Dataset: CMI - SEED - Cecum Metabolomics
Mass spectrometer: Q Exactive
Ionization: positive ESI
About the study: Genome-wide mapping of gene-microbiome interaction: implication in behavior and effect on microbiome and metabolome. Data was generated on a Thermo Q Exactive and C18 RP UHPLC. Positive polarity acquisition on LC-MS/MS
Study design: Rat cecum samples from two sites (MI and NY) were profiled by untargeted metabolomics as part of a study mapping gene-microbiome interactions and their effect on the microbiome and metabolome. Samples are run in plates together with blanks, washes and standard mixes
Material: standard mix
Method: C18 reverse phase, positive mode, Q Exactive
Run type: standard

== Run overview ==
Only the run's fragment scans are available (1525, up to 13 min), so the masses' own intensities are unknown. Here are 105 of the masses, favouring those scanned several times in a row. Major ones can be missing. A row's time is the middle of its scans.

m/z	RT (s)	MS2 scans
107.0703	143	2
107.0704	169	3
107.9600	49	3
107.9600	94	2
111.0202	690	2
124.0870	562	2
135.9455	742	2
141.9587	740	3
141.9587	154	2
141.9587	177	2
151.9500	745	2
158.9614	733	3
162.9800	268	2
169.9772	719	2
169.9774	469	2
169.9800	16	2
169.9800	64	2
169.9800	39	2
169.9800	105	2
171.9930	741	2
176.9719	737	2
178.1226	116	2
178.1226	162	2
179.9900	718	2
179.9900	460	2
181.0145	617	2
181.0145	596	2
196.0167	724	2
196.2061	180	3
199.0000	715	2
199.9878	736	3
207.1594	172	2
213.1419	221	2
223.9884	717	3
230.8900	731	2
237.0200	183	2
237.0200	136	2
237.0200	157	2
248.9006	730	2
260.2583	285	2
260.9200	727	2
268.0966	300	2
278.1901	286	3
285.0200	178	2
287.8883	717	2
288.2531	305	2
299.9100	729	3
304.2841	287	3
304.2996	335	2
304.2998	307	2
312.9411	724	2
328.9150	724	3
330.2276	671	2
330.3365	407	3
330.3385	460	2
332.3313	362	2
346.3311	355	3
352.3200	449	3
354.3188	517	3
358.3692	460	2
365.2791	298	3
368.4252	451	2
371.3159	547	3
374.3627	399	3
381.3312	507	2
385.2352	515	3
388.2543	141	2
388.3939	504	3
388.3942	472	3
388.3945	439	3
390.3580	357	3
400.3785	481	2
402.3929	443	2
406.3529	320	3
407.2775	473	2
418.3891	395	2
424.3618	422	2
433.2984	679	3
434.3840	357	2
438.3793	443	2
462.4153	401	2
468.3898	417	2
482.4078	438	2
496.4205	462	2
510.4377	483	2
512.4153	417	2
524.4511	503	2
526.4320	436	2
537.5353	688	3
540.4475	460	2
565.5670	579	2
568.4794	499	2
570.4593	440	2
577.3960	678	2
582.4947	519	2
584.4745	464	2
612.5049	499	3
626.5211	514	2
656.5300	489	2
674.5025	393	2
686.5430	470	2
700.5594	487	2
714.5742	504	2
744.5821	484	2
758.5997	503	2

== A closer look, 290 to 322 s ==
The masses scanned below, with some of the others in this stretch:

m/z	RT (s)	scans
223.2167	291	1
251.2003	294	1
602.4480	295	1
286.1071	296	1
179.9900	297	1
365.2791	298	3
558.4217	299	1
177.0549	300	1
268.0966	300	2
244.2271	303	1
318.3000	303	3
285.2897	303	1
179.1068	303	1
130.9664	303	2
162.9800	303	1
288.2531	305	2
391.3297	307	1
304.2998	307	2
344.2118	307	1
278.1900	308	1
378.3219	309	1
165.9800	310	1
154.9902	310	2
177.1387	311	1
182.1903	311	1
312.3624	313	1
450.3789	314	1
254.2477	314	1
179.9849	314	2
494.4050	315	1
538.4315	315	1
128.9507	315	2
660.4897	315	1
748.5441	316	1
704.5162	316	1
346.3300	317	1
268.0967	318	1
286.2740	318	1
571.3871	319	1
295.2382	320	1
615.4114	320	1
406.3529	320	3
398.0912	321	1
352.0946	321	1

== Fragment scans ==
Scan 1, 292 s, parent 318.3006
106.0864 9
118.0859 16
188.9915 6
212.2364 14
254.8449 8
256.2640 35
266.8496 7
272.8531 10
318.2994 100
Likely formula C18H39NO3 ([M+H]+, ion C18H40NO3+). Likely class: Organonitrogen compounds.
Peak assignments: 318.2994 C18H40NO3+ precursor; 256.2640 C16H34NO+ loss of C2H6O2; 212.2364 C14H30N+ loss of C4H10O3; 118.0859 C5H12NO2+; 106.0864 C4H12NO2+

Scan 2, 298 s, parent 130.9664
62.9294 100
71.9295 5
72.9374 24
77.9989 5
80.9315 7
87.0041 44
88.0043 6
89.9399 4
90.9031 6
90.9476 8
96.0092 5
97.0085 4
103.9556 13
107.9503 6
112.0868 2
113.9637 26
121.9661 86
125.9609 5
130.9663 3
Likely inorganic or metal-containing ion.

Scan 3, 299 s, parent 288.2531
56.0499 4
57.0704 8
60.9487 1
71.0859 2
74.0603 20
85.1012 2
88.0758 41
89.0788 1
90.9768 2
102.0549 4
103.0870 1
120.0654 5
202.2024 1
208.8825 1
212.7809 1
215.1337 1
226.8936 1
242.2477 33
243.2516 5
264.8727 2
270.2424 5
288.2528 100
Likely formula C16H33NO3 ([M+H]+, ion C16H34NO3+). Likely class: Carboxylic acids and derivatives.
Structure candidates for C16H33NO3 [M+H]+, most likely first: 2-[dodecyl(2-hydroxyethyl)amino]acetic acid, CCCCCCCCCCCCN(CCO)CC(=O)O (25%); other (75%)
Peak assignments: 288.2528 C16H34NO3+ precursor; 270.2424 C16H32NO2+ loss of H2O; 242.2477 C15H32NO+ loss of CH2O2; 120.0654 C4H10NO3+ loss of C12H24; 102.0549 C4H8NO2+ loss of C12H26O; 88.0758 C4H10NO+; 85.1012 C6H13+; 74.0603 C3H8NO+; 71.0859 C5H11+; 57.0704 C4H9+; 56.0499 C3H6N+

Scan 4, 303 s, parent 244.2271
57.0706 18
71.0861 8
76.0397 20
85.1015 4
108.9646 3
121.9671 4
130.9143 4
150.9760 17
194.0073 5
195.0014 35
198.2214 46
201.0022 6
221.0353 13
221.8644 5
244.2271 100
Likely formula C14H29NO2 ([M+H]+, ion C14H30NO2+).
Structure candidates for C14H29NO2 [M+H]+, most likely first: 2-(dodecylamino)acetic acid, CCCCCCCCCCCCNCC(=O)O (29%); other (71%)
Peak assignments: 244.2271 C14H30NO2+ precursor; 198.2214 C13H28N+ loss of CH2O2; 85.1015 C6H13+ loss of C8H17NO2; 76.0397 C2H6NO2+ loss of C12H24; 71.0861 C5H11+ loss of C9H19NO2; 57.0706 C4H9+ loss of C10H21NO2

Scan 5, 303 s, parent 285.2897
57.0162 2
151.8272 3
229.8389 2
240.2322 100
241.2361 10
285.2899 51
Tentatively N-[3-(Dimethylamino)propyl]dodecanamide, CCCCCCCCCCCC(=O)NCCCN(C)C or a related isomer (C17H36N2O, [M+H]+).
Peak assignments: 285.2899 C17H37N2O+ precursor; 240.2322 C15H30NO+ loss of C2H7N

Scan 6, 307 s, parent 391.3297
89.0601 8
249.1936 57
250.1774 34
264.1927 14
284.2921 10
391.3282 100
Best ion formula, uncertain: C22H44N2NaO2+.
Peak assignments: 391.3282 C22H44N2NaO2+ precursor; 264.1927 C14H27NNaO2+ loss of C8H17N; 250.1774 C13H25NNaO2+ loss of C9H19N; 249.1936 C13H26N2NaO+ loss of C9H18O

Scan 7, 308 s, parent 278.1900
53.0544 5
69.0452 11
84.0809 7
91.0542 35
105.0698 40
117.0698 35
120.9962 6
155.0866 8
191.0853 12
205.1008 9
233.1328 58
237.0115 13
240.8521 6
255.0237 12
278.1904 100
Composition C20H24N+; not identified further.
Peak assignments: 278.1904 C20H24N+ precursor; 233.1328 C18H17+ loss of C2H7N; 205.1008 C16H13+ loss of C4H11N; 191.0853 C15H11+ loss of C5H13N; 117.0698 C9H9+ loss of C11H15N; 105.0698 C8H9+ loss of C12H15N; 91.0542 C7H7+ loss of C13H17N; 84.0809 C5H10N+ loss of C15H14

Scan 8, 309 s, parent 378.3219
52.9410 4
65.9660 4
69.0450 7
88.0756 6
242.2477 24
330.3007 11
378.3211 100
Low-mass fragments fit 88.0756 C4H10NO+, 69.0450 C3H5N2+. Ranked ion formulas (unconfirmed): C20H44NO5+ 0.31.

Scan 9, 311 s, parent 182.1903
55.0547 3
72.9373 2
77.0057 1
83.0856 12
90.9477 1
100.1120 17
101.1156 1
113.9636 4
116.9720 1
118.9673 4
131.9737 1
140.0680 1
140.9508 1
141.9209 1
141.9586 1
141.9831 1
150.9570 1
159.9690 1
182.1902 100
Composition C12H24N+; not identified further.
Peak assignments: 182.1902 C12H24N+ precursor; 100.1120 C6H14N+ loss of C6H10; 83.0856 C6H11+ loss of C6H13N; 55.0547 C4H7+ loss of C8H17N

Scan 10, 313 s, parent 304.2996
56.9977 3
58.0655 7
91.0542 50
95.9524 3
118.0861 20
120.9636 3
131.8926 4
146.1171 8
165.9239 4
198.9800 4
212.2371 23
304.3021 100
Low-mass fragments fit 91.0542 C7H7+, 58.0655 C3H8N+, 56.9977 C2HO2+. Possible markers: 91.0542 (benzyl or tropylium).

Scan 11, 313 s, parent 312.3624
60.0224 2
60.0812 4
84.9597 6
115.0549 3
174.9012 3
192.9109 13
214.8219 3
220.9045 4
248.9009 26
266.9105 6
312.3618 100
Low-mass fragments fit 60.0812 C3H10N+.

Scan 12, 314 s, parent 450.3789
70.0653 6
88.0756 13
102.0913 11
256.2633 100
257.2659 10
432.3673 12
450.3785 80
Likely formula C24H51NO6 ([M+H]+, ion C24H52NO6+).
Structure candidates for C24H51NO6 [M+H]+, most likely first: CCCCCCCCCCCCN(CCOCCOCCO)CCOCCOCCO (16%); CCCCCCCCCCCCN(CCOCCO)CCOCCOCCOCCO (in silico) (15%); other (69%)
Peak assignments: 450.3785 C24H52NO6+ precursor; 432.3673 C24H50NO5+ loss of H2O; 256.2633 C16H34NO+ loss of C8H18O5; 102.0913 C5H12NO+; 88.0756 C4H10NO+; 70.0653 C4H8N+

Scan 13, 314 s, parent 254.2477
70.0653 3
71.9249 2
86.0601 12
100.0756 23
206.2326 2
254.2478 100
Likely formula C16H31NO ([M+H]+, ion C16H32NO+).
Structure candidates for C16H31NO [M+H]+, most likely first: C=CN1CCOCC1CCCC(CCC)CCC (in silico) (7%); 1-Dodecyl-2-pyrrolidinone, CCCCCCCCCCCCN1CCCC1=O (3%); other (90%)
Peak assignments: 254.2478 C16H32NO+ precursor; 100.0756 C5H10NO+ loss of C11H22; 86.0601 C4H8NO+ loss of C12H24; 70.0653 C4H8N+ loss of C12H24O

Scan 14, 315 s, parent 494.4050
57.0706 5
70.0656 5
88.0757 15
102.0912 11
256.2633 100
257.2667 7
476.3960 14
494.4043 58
C26H56NO7+ fits the precursor's mass; [M+H]+ of C26H55NO7. Structure not assigned.
Peak assignments: 494.4043 C26H56NO7+ precursor; 476.3960 C26H54NO6+ loss of H2O; 256.2633 C16H34NO+; 102.0912 C5H12NO+; 88.0757 C4H10NO+; 70.0656 C4H8N+; 57.0706 C4H9+

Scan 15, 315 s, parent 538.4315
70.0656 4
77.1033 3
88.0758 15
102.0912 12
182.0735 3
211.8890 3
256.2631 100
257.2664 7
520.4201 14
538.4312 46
C28H60NO8+ fits the precursor's mass; [M+H]+ of C28H59NO8. Structure not assigned.
Peak assignments: 538.4312 C28H60NO8+ precursor; 520.4201 C28H58NO7+ loss of H2O; 256.2631 C16H34NO+; 102.0912 C5H12NO+; 88.0758 C4H10NO+; 70.0656 C4H8N+

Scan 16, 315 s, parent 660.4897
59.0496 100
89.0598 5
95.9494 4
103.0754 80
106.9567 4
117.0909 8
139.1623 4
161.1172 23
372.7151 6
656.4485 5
Likely formula C32H66O12 ([M+NH4]+, ion C32H70NO12+).
Peak assignments: 161.1172 C8H17O3+; 117.0909 C6H13O2+; 103.0754 C5H11O2+; 89.0598 C4H9O2+; 59.0496 C3H7O+

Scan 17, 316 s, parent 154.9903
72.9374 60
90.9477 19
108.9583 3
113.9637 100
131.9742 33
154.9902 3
Likely inorganic or metal-containing ion.

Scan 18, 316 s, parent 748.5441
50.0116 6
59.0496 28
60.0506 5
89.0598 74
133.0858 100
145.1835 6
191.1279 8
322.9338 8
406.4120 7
Best ion formula, uncertain: C36H78NO14+.
Peak assignments: 191.1279 C9H19O4+; 133.0858 C6H13O3+; 89.0598 C4H9O2+; 59.0496 C3H7O+

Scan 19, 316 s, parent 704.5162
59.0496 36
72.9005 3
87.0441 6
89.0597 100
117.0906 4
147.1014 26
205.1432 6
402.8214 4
Likely formula C34H70O13 ([M+NH4]+, ion C34H74NO13+). Likely class: Organooxygen compounds.
Peak assignments: 205.1432 C10H21O4+; 147.1014 C7H15O3+; 89.0597 C4H9O2+; 87.0441 C4H7O2+; 59.0496 C3H7O+

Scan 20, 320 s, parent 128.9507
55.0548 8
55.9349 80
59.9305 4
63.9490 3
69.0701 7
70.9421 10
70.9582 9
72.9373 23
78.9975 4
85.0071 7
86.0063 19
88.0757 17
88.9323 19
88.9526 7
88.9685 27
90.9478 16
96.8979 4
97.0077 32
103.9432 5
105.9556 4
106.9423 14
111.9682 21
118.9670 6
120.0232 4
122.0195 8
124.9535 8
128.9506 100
Likely inorganic or metal-containing ion.

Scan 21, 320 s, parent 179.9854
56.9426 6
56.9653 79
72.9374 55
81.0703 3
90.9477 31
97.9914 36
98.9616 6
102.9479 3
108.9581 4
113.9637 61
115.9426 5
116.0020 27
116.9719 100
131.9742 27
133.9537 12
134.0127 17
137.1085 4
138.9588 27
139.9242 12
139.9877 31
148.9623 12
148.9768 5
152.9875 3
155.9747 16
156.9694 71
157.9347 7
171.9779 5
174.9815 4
Likely inorganic or metal-containing ion.

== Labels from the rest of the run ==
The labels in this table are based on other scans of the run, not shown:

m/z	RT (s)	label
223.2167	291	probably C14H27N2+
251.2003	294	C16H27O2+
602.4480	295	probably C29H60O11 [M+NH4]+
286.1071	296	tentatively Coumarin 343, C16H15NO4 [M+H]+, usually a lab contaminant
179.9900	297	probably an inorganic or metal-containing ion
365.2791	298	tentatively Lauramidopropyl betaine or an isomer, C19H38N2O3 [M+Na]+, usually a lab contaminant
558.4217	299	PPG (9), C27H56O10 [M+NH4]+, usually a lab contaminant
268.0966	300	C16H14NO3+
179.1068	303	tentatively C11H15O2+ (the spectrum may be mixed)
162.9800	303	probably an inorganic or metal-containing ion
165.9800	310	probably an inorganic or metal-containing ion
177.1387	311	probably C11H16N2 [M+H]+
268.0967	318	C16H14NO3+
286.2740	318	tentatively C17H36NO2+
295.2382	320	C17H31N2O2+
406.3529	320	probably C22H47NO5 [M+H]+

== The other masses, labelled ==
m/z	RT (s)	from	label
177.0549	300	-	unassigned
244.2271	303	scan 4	probably C14H29NO2 [M+H]+
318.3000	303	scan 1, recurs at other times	probably C18H39NO3 [M+H]+ (perhaps background, or a peak's tail)
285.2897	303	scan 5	tentatively N-[3-(Dimethylamino)propyl]dodecanamide or an isomer, C17H36N2O [M+H]+, usually a lab contaminant
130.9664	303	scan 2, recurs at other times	probably an inorganic or metal-containing ion (perhaps background, or a peak's tail)
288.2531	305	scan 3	probably C16H33NO3 [M+H]+
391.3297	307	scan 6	tentatively C22H44N2NaO2+
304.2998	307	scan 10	unassigned
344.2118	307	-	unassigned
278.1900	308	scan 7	C20H24N+
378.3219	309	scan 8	unassigned
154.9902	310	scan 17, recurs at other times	probably an inorganic or metal-containing ion (perhaps background, or a peak's tail)
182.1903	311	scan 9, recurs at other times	C12H24N+ (perhaps background, or a peak's tail)
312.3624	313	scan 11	unassigned
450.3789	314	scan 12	probably C24H51NO6 [M+H]+
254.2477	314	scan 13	probably C16H31NO [M+H]+
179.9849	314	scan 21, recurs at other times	probably an inorganic or metal-containing ion (perhaps background, or a peak's tail)
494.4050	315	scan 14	probably C26H55NO7 [M+H]+
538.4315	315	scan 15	probably C28H59NO8 [M+H]+
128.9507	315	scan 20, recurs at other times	probably an inorganic or metal-containing ion (perhaps background, or a peak's tail)
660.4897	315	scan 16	probably C32H66O12 [M+NH4]+
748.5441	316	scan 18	tentatively C36H78NO14+
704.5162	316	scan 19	probably C34H70O13 [M+NH4]+
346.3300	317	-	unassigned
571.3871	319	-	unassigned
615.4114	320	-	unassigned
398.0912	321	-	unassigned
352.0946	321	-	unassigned